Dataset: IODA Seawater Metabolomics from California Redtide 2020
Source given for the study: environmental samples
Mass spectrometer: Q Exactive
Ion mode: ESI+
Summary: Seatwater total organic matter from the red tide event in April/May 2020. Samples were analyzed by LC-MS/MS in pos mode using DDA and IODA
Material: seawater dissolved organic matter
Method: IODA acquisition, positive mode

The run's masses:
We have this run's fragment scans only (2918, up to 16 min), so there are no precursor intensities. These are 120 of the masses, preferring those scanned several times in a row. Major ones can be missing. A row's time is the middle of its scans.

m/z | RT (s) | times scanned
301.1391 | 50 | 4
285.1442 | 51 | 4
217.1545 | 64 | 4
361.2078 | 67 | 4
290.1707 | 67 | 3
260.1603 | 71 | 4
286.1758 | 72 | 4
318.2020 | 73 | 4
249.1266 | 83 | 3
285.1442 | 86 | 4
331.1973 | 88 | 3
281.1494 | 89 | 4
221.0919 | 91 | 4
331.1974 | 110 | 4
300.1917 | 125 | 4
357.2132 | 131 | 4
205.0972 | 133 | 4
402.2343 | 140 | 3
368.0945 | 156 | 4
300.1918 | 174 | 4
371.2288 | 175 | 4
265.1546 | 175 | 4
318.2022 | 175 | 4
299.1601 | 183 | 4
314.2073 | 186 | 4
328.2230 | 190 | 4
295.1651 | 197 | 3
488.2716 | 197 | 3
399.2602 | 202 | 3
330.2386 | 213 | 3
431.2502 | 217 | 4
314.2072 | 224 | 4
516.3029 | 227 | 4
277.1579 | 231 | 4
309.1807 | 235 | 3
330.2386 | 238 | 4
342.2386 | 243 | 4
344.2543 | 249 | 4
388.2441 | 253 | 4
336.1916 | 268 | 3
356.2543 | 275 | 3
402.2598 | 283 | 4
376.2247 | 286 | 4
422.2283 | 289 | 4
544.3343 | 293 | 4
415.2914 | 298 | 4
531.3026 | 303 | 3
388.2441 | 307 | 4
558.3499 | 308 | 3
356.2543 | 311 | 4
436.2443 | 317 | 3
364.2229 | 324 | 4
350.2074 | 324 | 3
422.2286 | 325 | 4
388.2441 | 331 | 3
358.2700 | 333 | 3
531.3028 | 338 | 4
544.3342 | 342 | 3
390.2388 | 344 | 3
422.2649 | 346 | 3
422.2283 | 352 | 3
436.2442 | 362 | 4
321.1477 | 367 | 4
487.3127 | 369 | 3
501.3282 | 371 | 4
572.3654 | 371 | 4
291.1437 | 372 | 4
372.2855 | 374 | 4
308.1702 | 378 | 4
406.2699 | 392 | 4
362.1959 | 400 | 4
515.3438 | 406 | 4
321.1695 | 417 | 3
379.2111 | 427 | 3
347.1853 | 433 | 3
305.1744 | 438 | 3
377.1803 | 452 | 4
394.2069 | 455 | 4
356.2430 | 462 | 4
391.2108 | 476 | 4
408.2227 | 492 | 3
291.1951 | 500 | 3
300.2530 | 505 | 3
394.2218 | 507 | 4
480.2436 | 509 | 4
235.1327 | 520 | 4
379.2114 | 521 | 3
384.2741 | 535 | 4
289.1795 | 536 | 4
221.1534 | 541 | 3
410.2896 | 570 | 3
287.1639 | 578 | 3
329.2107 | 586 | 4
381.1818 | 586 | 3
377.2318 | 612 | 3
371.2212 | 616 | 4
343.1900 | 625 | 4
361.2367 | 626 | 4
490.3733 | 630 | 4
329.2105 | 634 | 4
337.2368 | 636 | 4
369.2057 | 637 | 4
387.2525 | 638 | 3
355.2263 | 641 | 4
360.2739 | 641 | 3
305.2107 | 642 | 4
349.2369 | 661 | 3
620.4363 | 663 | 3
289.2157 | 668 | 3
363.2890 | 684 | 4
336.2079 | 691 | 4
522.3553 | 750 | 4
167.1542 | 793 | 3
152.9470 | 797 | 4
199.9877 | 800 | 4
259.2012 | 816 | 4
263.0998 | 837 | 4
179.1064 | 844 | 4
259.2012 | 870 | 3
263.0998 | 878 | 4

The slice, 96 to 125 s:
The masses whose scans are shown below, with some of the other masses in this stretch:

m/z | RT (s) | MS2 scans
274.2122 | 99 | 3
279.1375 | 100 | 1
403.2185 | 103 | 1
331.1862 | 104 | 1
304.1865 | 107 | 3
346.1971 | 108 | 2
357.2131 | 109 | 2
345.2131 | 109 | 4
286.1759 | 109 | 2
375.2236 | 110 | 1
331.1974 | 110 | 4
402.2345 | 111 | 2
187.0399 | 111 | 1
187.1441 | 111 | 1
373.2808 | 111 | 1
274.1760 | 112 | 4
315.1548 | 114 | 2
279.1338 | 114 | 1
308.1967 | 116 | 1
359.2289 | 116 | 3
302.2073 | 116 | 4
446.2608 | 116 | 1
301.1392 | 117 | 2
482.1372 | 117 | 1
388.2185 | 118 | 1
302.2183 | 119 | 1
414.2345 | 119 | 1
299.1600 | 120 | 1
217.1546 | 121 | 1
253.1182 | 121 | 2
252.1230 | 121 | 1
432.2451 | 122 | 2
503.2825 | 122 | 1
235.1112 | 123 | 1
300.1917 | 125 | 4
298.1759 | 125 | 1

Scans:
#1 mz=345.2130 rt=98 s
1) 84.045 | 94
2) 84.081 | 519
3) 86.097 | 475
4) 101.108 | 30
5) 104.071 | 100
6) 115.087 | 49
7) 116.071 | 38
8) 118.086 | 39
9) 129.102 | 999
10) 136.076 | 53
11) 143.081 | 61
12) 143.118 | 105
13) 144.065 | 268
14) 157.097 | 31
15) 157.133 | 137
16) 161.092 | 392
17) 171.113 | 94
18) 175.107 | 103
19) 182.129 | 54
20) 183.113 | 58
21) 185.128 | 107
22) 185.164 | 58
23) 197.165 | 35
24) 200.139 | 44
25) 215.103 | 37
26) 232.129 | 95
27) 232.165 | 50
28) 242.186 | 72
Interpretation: Ion C15H29N4O5+, likely [M+H]+ of C15H28N4O5; structure open. Estimated probability 0.86.
Annotated peaks: 242.186 = C12H24N3O2+ loss of C3H5NO3 | 232.129 = C9H18N3O4+ loss of C6H11NO | 200.139 = C9H18N3O2+ loss of C6H11NO3 | 185.164 = C10H21N2O+ loss of C5H8N2O4 | 185.128 = C9H17N2O2+ loss of C6H12N2O3 | 183.113 = C9H15N2O2+ loss of C6H14N2O3 | 182.129 = C9H16N3O+ loss of C6H13NO4 | 175.107 = C7H15N2O3+ loss of C8H14N2O2 | 171.113 = C8H15N2O2+ loss of C7H14N2O3 | 161.092 = C6H13N2O3+ loss of C9H16N2O2 | 157.133 = C8H17N2O+ loss of C7H12N2O4 | 144.065 = C6H10NO3+ | 143.118 = C7H15N2O+ | 143.081 = C6H11N2O2+ | 136.076 = C8H10NO+ | 129.102 = C6H13N2O+ | 115.087 = C5H11N2O+ | 104.071 = C4H10NO2+ | 86.097 = C5H12N+ | 84.081 = C5H10N+ | 84.045 = C4H6NO+

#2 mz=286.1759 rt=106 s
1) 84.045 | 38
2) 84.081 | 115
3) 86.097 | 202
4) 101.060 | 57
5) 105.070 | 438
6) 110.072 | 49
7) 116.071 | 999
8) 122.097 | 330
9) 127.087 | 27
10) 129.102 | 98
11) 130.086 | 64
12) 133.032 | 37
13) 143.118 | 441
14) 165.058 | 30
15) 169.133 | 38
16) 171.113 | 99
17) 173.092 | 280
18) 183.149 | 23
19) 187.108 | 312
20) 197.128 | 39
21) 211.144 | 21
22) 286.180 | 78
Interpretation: Ion C13H24N3O4+, likely [M+H]+ of C13H23N3O4; structure open. Estimated probability 1.00.
Annotated peaks: 286.180 = C13H24N3O4+ precursor | 187.108 = C8H15N2O3+ loss of C5H9NO | 173.092 = C7H13N2O3+ loss of C6H11NO | 171.113 = C8H15N2O2+ loss of C5H9NO2 | 143.118 = C7H15N2O+ loss of C6H9NO3 | 130.086 = C6H12NO2+ loss of C7H12N2O2 | 129.102 = C6H13N2O+ loss of C7H11NO3 | 122.097 = C8H12N+ loss of C5H12N2O4 | 116.071 = C5H10NO2+ loss of C8H14N2O2 | 110.072 = C5H8N3+ loss of C8H16O4 | 105.070 = C8H9+ loss of C5H15N3O4 | 101.060 = C5H9O2+ loss of C8H15N3O2 | 86.097 = C5H12N+ | 84.081 = C5H10N+

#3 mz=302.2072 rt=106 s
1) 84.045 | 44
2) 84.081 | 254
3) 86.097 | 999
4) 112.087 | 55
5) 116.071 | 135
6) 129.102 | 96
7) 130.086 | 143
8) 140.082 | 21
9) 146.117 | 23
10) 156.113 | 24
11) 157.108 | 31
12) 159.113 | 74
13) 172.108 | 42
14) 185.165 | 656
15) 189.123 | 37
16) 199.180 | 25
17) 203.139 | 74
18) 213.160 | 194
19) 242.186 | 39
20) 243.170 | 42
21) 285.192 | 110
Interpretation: Ion C14H28N3O4+, likely [M+H]+ of C14H27N3O4; structure open. Estimated probability 0.96. Class: Polypeptides.
Annotated peaks: 243.170 = C12H23N2O3+ loss of C2H5NO | 213.160 = C11H21N2O2+ loss of C3H7NO2 | 203.139 = C9H19N2O3+ loss of C5H9NO | 185.165 = C10H21N2O+ loss of C4H7NO3 | 172.108 = C7H14N3O2+ loss of C7H14O2 | 159.113 = C7H15N2O2+ loss of C7H13NO2 | 130.086 = C6H12NO2+ loss of C8H16N2O2 | 129.102 = C6H13N2O+ loss of C8H15NO3 | 116.071 = C5H10NO2+ loss of C9H18N2O2 | 112.087 = C5H10N3+ loss of C9H18O4 | 86.097 = C5H12N+ | 84.081 = C5H10N+ | 84.045 = C4H6NO+

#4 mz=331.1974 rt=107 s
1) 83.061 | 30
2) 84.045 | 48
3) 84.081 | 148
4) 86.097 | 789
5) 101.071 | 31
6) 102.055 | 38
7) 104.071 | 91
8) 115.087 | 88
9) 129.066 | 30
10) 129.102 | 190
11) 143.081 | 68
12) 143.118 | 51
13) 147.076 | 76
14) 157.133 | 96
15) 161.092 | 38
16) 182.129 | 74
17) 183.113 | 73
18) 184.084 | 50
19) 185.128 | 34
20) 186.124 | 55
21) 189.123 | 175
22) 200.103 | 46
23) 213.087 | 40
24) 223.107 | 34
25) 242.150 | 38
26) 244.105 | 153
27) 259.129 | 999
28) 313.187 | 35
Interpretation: Ion C14H27N4O5+, likely [M+H]+ of C14H26N4O5; structure open. Estimated probability 0.96.
Annotated peaks: 259.129 = C11H19N2O5+ loss of C3H8N2 | 244.105 = C10H16N2O5+• | 213.087 = C9H13N2O4+ loss of C5H14N2O | 200.103 = C8H14N3O3+ loss of C6H13NO2 | 189.123 = C8H17N2O3+ loss of C6H10N2O2 | 186.124 = C8H16N3O2+ loss of C6H11NO3 | 183.113 = C9H15N2O2+ loss of C5H12N2O3 | 182.129 = C9H16N3O+ loss of C5H11NO4 | 157.133 = C8H17N2O+ loss of C6H10N2O4 | 147.076 = C5H11N2O3+ loss of C9H16N2O2 | 143.118 = C7H15N2O+ loss of C7H12N2O4 | 143.081 = C6H11N2O2+ loss of C8H16N2O3 | 129.102 = C6H13N2O+ | 115.087 = C5H11N2O+ | 104.071 = C4H10NO2+ | 86.097 = C5H12N+ | 84.081 = C5H10N+ | 84.045 = C4H6NO+

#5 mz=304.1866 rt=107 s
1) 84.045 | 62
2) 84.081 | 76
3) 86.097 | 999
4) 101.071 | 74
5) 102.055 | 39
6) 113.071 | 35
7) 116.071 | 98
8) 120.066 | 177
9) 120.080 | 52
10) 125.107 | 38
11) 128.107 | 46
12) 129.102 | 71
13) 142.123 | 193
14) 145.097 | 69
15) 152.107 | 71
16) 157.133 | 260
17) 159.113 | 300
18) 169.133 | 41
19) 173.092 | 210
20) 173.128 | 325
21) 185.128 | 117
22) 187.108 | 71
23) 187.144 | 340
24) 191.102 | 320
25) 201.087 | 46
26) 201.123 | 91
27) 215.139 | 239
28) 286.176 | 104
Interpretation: Ion C13H26N3O5+, likely [M+H]+ of C13H25N3O5; structure open. Estimated probability 1.00.
Annotated peaks: 286.176 = C13H24N3O4+ loss of H2O | 215.139 = C10H19N2O3+ loss of C3H7NO2 | 201.123 = C9H17N2O3+ loss of C4H9NO2 | 201.087 = C8H13N2O4+ loss of C5H13NO | 191.102 = C7H15N2O4+ loss of C6H11NO | 187.144 = C9H19N2O2+ loss of C4H7NO3 | 187.108 = C8H15N2O3+ loss of C5H11NO2 | 185.128 = C9H17N2O2+ loss of C4H9NO3 | 173.128 = C8H17N2O2+ loss of C5H9NO3 | 173.092 = C7H13N2O3+ loss of C6H13NO2 | 169.133 = C9H17N2O+ loss of C4H9NO4 | 159.113 = C7H15N2O2+ loss of C6H11NO3 | 157.133 = C8H17N2O+ loss of C5H9NO4 | 152.107 = C9H14NO+ loss of C4H12N2O4 | 145.097 = C6H13N2O2+ loss of C7H13NO3 | 142.123 = C8H16NO+ loss of C5H10N2O4 | 129.102 = C6H13N2O+ loss of C7H13NO4 | 128.107 = C7H14NO+ loss of C6H12N2O4 | 120.080 = C8H10N+ | 120.066 = C4H10NO3+ loss of C9H16N2O2 | 116.071 = C5H10NO2+ loss of C8H16N2O3 | 101.071 = C4H9N2O+ | 86.097 = C5H12N+ | 84.081 = C5H10N+ | 84.045 = C4H6NO+

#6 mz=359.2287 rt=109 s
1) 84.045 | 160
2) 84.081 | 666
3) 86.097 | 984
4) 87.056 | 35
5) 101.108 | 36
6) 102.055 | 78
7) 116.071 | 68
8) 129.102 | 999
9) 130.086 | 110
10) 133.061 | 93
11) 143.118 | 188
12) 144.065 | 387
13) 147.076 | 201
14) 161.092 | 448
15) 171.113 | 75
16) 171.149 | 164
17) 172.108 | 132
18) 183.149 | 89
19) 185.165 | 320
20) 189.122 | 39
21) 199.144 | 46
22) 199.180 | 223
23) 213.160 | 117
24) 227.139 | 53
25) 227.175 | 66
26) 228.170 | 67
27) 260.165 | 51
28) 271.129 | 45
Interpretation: Ion C16H31N4O5+, likely [M+H]+ of C16H30N4O5; structure open. Estimated probability 0.96. Class: Polypeptides.
Annotated peaks: 271.129 = C12H19N2O5+ loss of C4H12N2 | 228.170 = C11H22N3O2+ loss of C5H9NO3 | 227.175 = C12H23N2O2+ loss of C4H8N2O3 | 227.139 = C11H19N2O3+ loss of C5H12N2O2 | 213.160 = C11H21N2O2+ loss of C5H10N2O3 | 199.180 = C11H23N2O+ loss of C5H8N2O4 | 199.144 = C10H19N2O2+ loss of C6H12N2O3 | 185.165 = C10H21N2O+ loss of C6H10N2O4 | 183.149 = C10H19N2O+ loss of C6H12N2O4 | 172.108 = C7H14N3O2+ loss of C9H17NO3 | 171.149 = C9H19N2O+ loss of C7H12N2O4 | 171.113 = C8H15N2O2+ loss of C8H16N2O3 | 161.092 = C6H13N2O3+ loss of C10H18N2O2 | 147.076 = C5H11N2O3+ | 144.065 = C6H10NO3+ | 143.118 = C7H15N2O+ | 133.061 = C4H9N2O3+ | 130.086 = C6H12NO2+ | 129.102 = C6H13N2O+ | 116.071 = C5H10NO2+ | 102.055 = C4H8NO2+ | 86.097 = C5H12N+ | 84.081 = C5H10N+ | 84.045 = C4H6NO+

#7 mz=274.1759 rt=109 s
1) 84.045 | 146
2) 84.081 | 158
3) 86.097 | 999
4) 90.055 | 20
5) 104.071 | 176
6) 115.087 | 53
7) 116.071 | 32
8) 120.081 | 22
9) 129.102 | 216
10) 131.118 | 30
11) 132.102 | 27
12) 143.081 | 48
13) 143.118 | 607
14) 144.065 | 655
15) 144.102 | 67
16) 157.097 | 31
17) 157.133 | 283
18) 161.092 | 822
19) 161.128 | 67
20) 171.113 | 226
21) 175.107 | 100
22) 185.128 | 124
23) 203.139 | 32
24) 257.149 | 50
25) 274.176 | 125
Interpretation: Ion C12H24N3O4+, likely [M+H]+ of C12H23N3O4; structure open. Estimated probability 0.94. Class: Carboxylic acids and derivatives.
Possible structures for C12H23N3O4 [M+H]+ (probability): 0.13 COC(=O)C(CCC(N)=O)NC(=O)C(N)CC(C)C (in silico) | 0.05 CCC(C)C(N)C(=O)NC(CCC(N)=O)C(=O)OC (in silico) | 0.82 other
Annotated peaks: 274.176 = C12H24N3O4+ precursor | 257.149 = C12H21N2O4+ loss of NH3 | 185.128 = C9H17N2O2+ loss of C3H7NO2 | 175.107 = C7H15N2O3+ loss of C5H9NO | 171.113 = C8H15N2O2+ loss of C4H9NO2 | 161.128 = C7H17N2O2+ loss of C5H7NO2 | 161.092 = C6H13N2O3+ loss of C6H11NO | 157.133 = C8H17N2O+ loss of C4H7NO3 | 144.102 = C7H14NO2+ loss of C5H10N2O2 | 144.065 = C6H10NO3+ loss of C6H14N2O | 143.118 = C7H15N2O+ loss of C5H9NO3 | 143.081 = C6H11N2O2+ loss of C6H13NO2 | 129.102 = C6H13N2O+ loss of C6H11NO3 | 115.087 = C5H11N2O+ loss of C7H13NO3 | 104.071 = C4H10NO2+ loss of C8H14N2O2 | 86.097 = C5H12N+ loss of C7H12N2O4 | 84.081 = C5H10N+ loss of C7H14N2O4 | 84.045 = C4H6NO+ loss of C8H18N2O3

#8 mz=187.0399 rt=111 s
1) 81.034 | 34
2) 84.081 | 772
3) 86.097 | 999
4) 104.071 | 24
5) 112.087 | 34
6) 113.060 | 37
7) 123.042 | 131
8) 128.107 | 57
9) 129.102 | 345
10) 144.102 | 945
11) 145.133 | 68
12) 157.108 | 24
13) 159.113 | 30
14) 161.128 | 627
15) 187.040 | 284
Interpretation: No confident formula. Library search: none.

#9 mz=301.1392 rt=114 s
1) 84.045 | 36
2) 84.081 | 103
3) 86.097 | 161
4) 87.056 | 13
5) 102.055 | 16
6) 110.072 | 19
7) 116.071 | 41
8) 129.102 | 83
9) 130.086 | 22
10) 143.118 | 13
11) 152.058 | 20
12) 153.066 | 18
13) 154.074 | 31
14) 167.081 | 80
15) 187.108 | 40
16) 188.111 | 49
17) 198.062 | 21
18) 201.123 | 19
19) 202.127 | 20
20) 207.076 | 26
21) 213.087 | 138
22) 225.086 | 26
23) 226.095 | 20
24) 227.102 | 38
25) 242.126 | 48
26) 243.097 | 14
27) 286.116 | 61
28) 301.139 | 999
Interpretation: Tentative composition C13H21N2O6+. Estimated probability 0.61.
Annotated peaks: 301.139 = C13H21N2O6+ precursor | 286.116 = C12H18N2O6+• | 243.097 = C10H15N2O5+ loss of C3H6O | 242.126 = C11H18N2O4+• | 227.102 = C10H15N2O4+ loss of C3H6O2 | 226.095 = C10H14N2O4+• | 225.086 = C10H13N2O4+ loss of C3H8O2 | 213.087 = C9H13N2O4+ loss of C4H8O2 | 207.076 = C10H11N2O3+ | 201.123 = C9H17N2O3+ loss of C4H4O3 | 187.108 = C8H15N2O3+ loss of C5H6O3 | 167.081 = C8H11N2O2+ loss of C5H10O4 | 154.074 = C7H10N2O2+• | 153.066 = C7H9N2O2+ loss of C6H12O4 | 152.058 = C7H8N2O2+• | 143.118 = C7H15N2O+ loss of C6H6O5 | 130.086 = C6H12NO2+ loss of C7H9NO4 | 129.102 = C6H13N2O+ loss of C7H8O5 | 116.071 = C5H10NO2+ loss of C8H11NO4 | 102.055 = C4H8NO2+ loss of C9H13NO4 | 87.056 = C3H7N2O+ | 86.097 = C5H12N+ | 84.081 = C5H10N+ | 84.045 = C4H6NO+

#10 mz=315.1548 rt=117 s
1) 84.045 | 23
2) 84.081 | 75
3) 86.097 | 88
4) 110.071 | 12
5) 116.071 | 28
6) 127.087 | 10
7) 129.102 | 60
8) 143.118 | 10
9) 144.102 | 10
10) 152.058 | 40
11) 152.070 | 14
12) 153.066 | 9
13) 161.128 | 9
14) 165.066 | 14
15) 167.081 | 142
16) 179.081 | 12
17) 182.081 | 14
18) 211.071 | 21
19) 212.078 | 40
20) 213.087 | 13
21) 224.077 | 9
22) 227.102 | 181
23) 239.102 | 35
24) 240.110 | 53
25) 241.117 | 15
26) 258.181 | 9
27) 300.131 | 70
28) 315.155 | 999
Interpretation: Tentative composition C14H23N2O6+. Estimated probability 0.58.
Annotated peaks: 315.155 = C14H23N2O6+ precursor | 300.131 = C13H20N2O6+• | 240.110 = C11H16N2O4+• | 239.102 = C11H15N2O4+ loss of C3H8O2 | 227.102 = C10H15N2O4+ loss of C4H8O2 | 213.087 = C9H13N2O4+ loss of C5H10O2 | 211.071 = C9H11N2O4+ loss of C5H12O2 | 182.081 = C9H12NO3+ loss of C5H11NO3 | 179.081 = C9H11N2O2+ loss of C5H12O4 | 167.081 = C8H11N2O2+ loss of C6H12O4 | 165.066 = C8H9N2O2+ loss of C6H14O4 | 161.128 = C7H17N2O2+ loss of C7H6O4 | 153.066 = C7H9N2O2+ loss of C7H14O4 | 152.070 = C8H10NO2+ loss of C6H13NO4 | 152.058 = C7H8N2O2+• | 144.102 = C7H14NO2+ loss of C7H9NO4 | 143.118 = C7H15N2O+ loss of C7H8O5 | 129.102 = C6H13N2O+ loss of C8H10O5 | 127.087 = C6H11N2O+ loss of C8H12O5 | 116.071 = C5H10NO2+ loss of C9H13NO4 | 86.097 = C5H12N+ | 84.081 = C5H10N+ | 84.045 = C4H6NO+

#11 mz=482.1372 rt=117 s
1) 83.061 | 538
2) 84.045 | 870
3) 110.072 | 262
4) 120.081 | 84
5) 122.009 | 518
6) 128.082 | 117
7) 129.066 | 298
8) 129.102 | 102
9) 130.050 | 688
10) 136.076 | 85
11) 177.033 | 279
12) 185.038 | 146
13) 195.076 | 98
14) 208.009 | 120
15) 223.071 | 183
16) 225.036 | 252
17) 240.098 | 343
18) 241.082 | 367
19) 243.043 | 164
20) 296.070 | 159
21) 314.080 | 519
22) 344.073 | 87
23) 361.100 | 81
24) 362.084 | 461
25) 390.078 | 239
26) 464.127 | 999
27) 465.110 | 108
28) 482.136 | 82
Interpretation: Ion C16H28N5O8S2+, likely [M+H]+ of C16H27N5O8S2; structure open. Estimated probability 0.83. Class: Polypeptides.
Annotated peaks: 482.136 = C16H28N5O8S2+ precursor | 465.110 = C16H25N4O8S2+ loss of NH3 | 464.127 = C16H26N5O7S2+ loss of H2O | 390.078 = C14H20N3O6S2+ loss of C2H8N2O2 | 362.084 = C13H20N3O5S2+ loss of C3H8N2O3 | 344.073 = C13H18N3O4S2+ loss of C3H10N2O4 | 314.080 = C12H16N3O5S+ loss of C4H12N2O3S | 296.070 = C12H14N3O4S+ | 243.043 = C9H11N2O4S+ | 241.082 = C10H13N2O5+ | 240.098 = C10H14N3O4+ | 223.071 = C10H11N2O4+ | 195.076 = C9H11N2O3+ | 136.076 = C8H10NO+ | 130.050 = C5H8NO3+ | 129.102 = C6H13N2O+ | 129.066 = C5H9N2O2+ | 128.082 = C5H10N3O+ | 120.081 = C8H10N+ | 110.072 = C5H8N3+ | 84.045 = C4H6NO+ | 83.061 = C4H7N2+

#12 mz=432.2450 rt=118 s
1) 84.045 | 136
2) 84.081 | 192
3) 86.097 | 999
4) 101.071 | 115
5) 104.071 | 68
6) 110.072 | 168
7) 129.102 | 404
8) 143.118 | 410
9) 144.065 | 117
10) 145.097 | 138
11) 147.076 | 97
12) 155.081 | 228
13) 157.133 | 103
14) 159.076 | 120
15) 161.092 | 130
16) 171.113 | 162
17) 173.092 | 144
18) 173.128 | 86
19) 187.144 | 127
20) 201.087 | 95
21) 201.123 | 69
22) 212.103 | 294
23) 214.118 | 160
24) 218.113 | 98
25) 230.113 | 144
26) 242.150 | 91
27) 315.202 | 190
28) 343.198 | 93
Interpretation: Tentative composition C18H34N5O7+. Estimated probability 0.68.
Annotated peaks: 343.198 = C15H27N4O5+ loss of C3H7NO2 | 315.202 = C14H27N4O4+ loss of C4H7NO3 | 242.150 = C11H20N3O3+ loss of C7H14N2O4 | 230.113 = C9H16N3O4+ | 218.113 = C8H16N3O4+ | 214.118 = C9H16N3O3+ | 212.103 = C9H14N3O3+ | 201.123 = C9H17N2O3+ | 201.087 = C8H13N2O4+ | 187.144 = C9H19N2O2+ | 173.128 = C8H17N2O2+ | 173.092 = C7H13N2O3+ | 171.113 = C8H15N2O2+ | 161.092 = C6H13N2O3+ | 159.076 = C6H11N2O3+ | 157.133 = C8H17N2O+ | 155.081 = C7H11N2O2+ | 147.076 = C5H11N2O3+ | 145.097 = C6H13N2O2+ | 144.065 = C6H10NO3+ | 143.118 = C7H15N2O+ | 129.102 = C6H13N2O+ | 110.072 = C5H8N3+ | 104.071 = C4H10NO2+ | 101.071 = C4H9N2O+ | 86.097 = C5H12N+ | 84.081 = C5H10N+ | 84.045 = C4H6NO+

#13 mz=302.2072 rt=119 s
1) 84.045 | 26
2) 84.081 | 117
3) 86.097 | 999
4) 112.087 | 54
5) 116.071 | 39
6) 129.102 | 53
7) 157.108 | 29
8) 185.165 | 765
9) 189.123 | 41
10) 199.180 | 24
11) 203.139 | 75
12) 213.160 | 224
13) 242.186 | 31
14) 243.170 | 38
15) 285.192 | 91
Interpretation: Ion C14H28N3O4+, likely [M+H]+ of C14H27N3O4; structure open. Estimated probability 0.97. Class: Polypeptides.
Annotated peaks: 213.160 = C11H21N2O2+ loss of C3H7NO2 | 203.139 = C9H19N2O3+ loss of C5H9NO | 189.123 = C8H17N2O3+ loss of C6H11NO | 185.165 = C10H21N2O+ loss of C4H7NO3 | 129.102 = C6H13N2O+ loss of C8H15NO3 | 112.087 = C5H10N3+ loss of C9H18O4 | 86.097 = C5H12N+ | 84.081 = C5H10N+

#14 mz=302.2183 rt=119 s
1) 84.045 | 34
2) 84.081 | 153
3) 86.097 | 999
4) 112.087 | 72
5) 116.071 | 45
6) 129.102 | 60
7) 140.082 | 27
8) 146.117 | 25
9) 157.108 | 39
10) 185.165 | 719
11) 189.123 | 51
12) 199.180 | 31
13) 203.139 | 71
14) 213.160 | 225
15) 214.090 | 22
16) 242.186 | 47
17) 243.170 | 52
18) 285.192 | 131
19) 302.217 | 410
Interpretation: Ion C13H28N5O3+, likely [M+H]+ of C13H27N5O3; structure open. Estimated probability 0.93. Class: Carboxylic acids and derivatives.
Annotated peaks: 302.217 = C13H28N5O3+ precursor | 285.192 = C13H25N4O3+ loss of NH3 | 243.170 = C12H23N2O3+ loss of CH5N3 | 242.186 = C12H24N3O2+ loss of CH4N2O | 213.160 = C11H21N2O2+ loss of C2H7N3O | 203.139 = C9H19N2O3+ loss of C4H9N3 | 189.123 = C8H17N2O3+ loss of C5H11N3 | 185.165 = C10H21N2O+ loss of C3H7N3O2 | 129.102 = C6H13N2O+ loss of C7H15N3O2 | 116.071 = C5H10NO2+ loss of C8H18N4O | 112.087 = C5H10N3+ loss of C8H18N2O3 | 86.097 = C5H12N+ | 84.081 = C5H10N+

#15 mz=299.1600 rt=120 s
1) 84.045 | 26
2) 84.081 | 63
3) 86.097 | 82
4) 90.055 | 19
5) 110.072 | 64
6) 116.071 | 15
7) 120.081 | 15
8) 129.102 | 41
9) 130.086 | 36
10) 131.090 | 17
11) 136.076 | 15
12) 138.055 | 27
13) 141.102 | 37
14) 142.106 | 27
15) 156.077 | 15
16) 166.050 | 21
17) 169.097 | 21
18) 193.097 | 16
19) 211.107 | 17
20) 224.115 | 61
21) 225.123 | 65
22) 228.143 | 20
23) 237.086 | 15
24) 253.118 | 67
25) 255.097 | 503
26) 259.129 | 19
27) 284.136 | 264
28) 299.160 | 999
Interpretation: Tentative composition C14H23N2O5+. Another ion of the same compound would help confirm this. Estimated probability 0.63.
Annotated peaks: 299.160 = C14H23N2O5+ precursor | 284.136 = C13H20N2O5+• | 255.097 = C11H15N2O5+ loss of C3H8 | 253.118 = C12H17N2O4+ loss of C2H6O | 225.123 = C11H17N2O3+ loss of C3H6O2 | 224.115 = C11H16N2O3+• | 169.097 = C8H13N2O2+ loss of C6H10O3 | 166.050 = C8H8NO3+ loss of C6H15NO2 | 141.102 = C7H13N2O+ loss of C7H10O4 | 138.055 = C7H8NO2+ loss of C7H15NO3 | 130.086 = C6H12NO2+ loss of C8H11NO3 | 129.102 = C6H13N2O+ loss of C8H10O4 | 86.097 = C5H12N+ | 84.081 = C5H10N+ | 84.045 = C4H6NO+

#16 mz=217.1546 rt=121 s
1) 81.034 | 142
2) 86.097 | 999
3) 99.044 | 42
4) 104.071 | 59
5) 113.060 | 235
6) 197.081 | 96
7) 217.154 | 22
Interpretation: Ion C10H21N2O3+, likely [M+H]+ of C10H20N2O3; structure open. Estimated probability 0.99. Class: Carboxylic acids and derivatives.
Annotated peaks: 217.154 = C10H21N2O3+ precursor | 113.060 = C6H9O2+ loss of C4H12N2O | 104.071 = C4H10NO2+ loss of C6H11NO | 99.044 = C5H7O2+ loss of C5H14N2O | 86.097 = C5H12N+ loss of C5H9NO3 | 81.034 = C5H5O+

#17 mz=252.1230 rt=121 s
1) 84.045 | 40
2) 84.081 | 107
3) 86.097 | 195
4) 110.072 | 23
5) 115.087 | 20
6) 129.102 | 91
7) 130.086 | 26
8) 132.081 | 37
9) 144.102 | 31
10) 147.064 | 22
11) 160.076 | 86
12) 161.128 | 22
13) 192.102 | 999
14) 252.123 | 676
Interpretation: Ion C13H18NO4+, likely [M+H]+ of C13H17NO4; structure open. Estimated probability 0.95.
Annotated peaks: 252.123 = C13H18NO4+ precursor | 192.102 = C11H14NO2+ loss of C2H4O2 | 160.076 = C10H10NO+ loss of C3H8O3 | 86.097 = C5H12N+ loss of C8H6O4 | 84.081 = C5H10N+ loss of C8H8O4 | 84.045 = C4H6NO+ loss of C9H12O3

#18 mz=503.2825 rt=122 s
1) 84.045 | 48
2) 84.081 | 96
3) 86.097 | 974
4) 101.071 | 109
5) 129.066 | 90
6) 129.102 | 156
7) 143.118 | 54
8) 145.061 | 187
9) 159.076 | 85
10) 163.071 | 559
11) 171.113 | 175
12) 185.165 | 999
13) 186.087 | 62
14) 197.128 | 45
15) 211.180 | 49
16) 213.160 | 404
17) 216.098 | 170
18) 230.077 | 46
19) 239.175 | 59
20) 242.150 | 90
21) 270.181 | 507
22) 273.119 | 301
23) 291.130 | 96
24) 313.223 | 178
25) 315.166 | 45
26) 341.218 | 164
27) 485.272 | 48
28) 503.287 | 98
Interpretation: Ion C21H39N6O8+, likely [M+H]+ of C21H38N6O8; structure open. Estimated probability 0.98. Class: Polypeptides.
Annotated peaks: 503.287 = C21H39N6O8+ precursor | 485.272 = C21H37N6O7+ loss of H2O | 315.166 = C13H23N4O5+ loss of C8H16N2O3 | 313.223 = C15H29N4O3+ loss of C6H10N2O5 | 291.130 = C10H19N4O6+ | 273.119 = C10H17N4O5+ | 270.181 = C13H24N3O3+ | 242.150 = C11H20N3O3+ | 239.175 = C13H23N2O2+ | 230.077 = C8H12N3O5+ | 216.098 = C8H14N3O4+ | 213.160 = C11H21N2O2+ | 211.180 = C12H23N2O+ | 197.128 = C10H17N2O2+ | 186.087 = C7H12N3O3+ | 185.165 = C10H21N2O+ | 171.113 = C8H15N2O2+ | 163.071 = C5H11N2O4+ | 159.076 = C6H11N2O3+ | 145.061 = C5H9N2O3+ | 143.118 = C7H15N2O+ | 129.102 = C6H13N2O+ | 129.066 = C5H9N2O2+ | 101.071 = C4H9N2O+ | 86.097 = C5H12N+ | 84.081 = C5H10N+ | 84.045 = C4H6NO+

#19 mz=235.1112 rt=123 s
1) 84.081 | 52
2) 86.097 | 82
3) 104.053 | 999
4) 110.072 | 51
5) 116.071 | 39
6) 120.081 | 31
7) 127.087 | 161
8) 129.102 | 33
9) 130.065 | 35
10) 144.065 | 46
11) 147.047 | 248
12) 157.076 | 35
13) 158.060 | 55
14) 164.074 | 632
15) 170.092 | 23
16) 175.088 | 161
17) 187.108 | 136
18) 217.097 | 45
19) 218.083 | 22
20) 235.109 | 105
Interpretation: Ion C9H19N2O3S+, likely [M+H]+ of C9H18N2O3S; structure open. Estimated probability 0.97. Class: Carboxylic acids and derivatives.
Possible structures for C9H18N2O3S [M+H]+ (probability): 0.12 COC(=O)C(CCSC)NC(=O)C(C)N (in silico) | 0.88 other
Annotated peaks: 235.109 = C9H19N2O3S+ precursor | 187.108 = C8H15N2O3+ loss of CH4S | 164.074 = C6H14NO2S+ loss of C3H5NO | 147.047 = C6H11O2S+ loss of C3H8N2O | 144.065 = C6H10NO3+ loss of C3H9NS | 127.087 = C6H11N2O+ loss of C3H8O2S | 104.053 = C4H10NS+ loss of C5H9NO3 | 86.097 = C5H12N+ loss of C4H7NO3S | 84.081 = C5H10N+ loss of C4H9NO3S

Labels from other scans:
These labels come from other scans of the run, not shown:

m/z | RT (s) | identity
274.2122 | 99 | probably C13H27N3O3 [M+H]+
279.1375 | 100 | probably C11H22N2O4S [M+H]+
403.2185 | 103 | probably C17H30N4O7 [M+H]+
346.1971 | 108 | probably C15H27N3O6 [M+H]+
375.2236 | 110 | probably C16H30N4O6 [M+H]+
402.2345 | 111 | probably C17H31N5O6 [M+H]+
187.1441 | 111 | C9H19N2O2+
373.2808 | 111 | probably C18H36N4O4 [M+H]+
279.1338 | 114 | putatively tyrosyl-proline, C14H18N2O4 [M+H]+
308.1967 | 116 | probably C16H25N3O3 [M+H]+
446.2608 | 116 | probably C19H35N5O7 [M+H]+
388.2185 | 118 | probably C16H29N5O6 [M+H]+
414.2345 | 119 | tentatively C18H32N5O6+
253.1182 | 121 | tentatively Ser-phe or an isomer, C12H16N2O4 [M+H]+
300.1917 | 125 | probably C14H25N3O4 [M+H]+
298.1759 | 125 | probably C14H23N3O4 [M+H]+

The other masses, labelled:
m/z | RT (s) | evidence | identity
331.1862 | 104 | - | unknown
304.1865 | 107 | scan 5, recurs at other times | probably C13H25N3O5 [M+H]+ (perhaps background, or a peak's tail)
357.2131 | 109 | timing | probably [M+H-H2O]+ of the molecule that gives 375.2236 (C16H30N4O6)
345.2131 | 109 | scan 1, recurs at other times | probably C15H28N4O5 [M+H]+ (perhaps background, or a peak's tail)
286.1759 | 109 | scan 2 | probably C13H23N3O4 [M+H]+
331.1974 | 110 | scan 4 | probably C14H26N4O5 [M+H]+
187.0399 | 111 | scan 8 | unknown
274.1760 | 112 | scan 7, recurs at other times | probably C12H23N3O4 [M+H]+ (perhaps background, or a peak's tail)
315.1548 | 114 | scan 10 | tentatively C14H23N2O6+
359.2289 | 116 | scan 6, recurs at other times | probably C16H30N4O5 [M+H]+ (perhaps background, or a peak's tail)
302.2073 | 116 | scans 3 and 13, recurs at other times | probably C14H27N3O4 [M+H]+ (perhaps background, or a peak's tail)
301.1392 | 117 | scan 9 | tentatively C13H21N2O6+
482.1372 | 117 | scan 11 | probably C16H27N5O8S2 [M+H]+
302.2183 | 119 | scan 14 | probably C13H27N5O3 [M+H]+
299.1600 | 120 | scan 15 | tentatively C14H23N2O5+
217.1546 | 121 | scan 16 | probably C10H20N2O3 [M+H]+
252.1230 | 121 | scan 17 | probably C13H17NO4 [M+H]+
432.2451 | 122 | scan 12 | tentatively C18H34N5O7+
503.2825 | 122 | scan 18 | probably C21H38N6O8 [M+H]+
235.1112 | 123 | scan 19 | probably C9H18N2O3S [M+H]+

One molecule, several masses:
- At 110 s, 2 masses probably come from one molecule, C16H30N4O6: 375.2236 [M+H]+ and 357.2131 [M+H-H2O]+.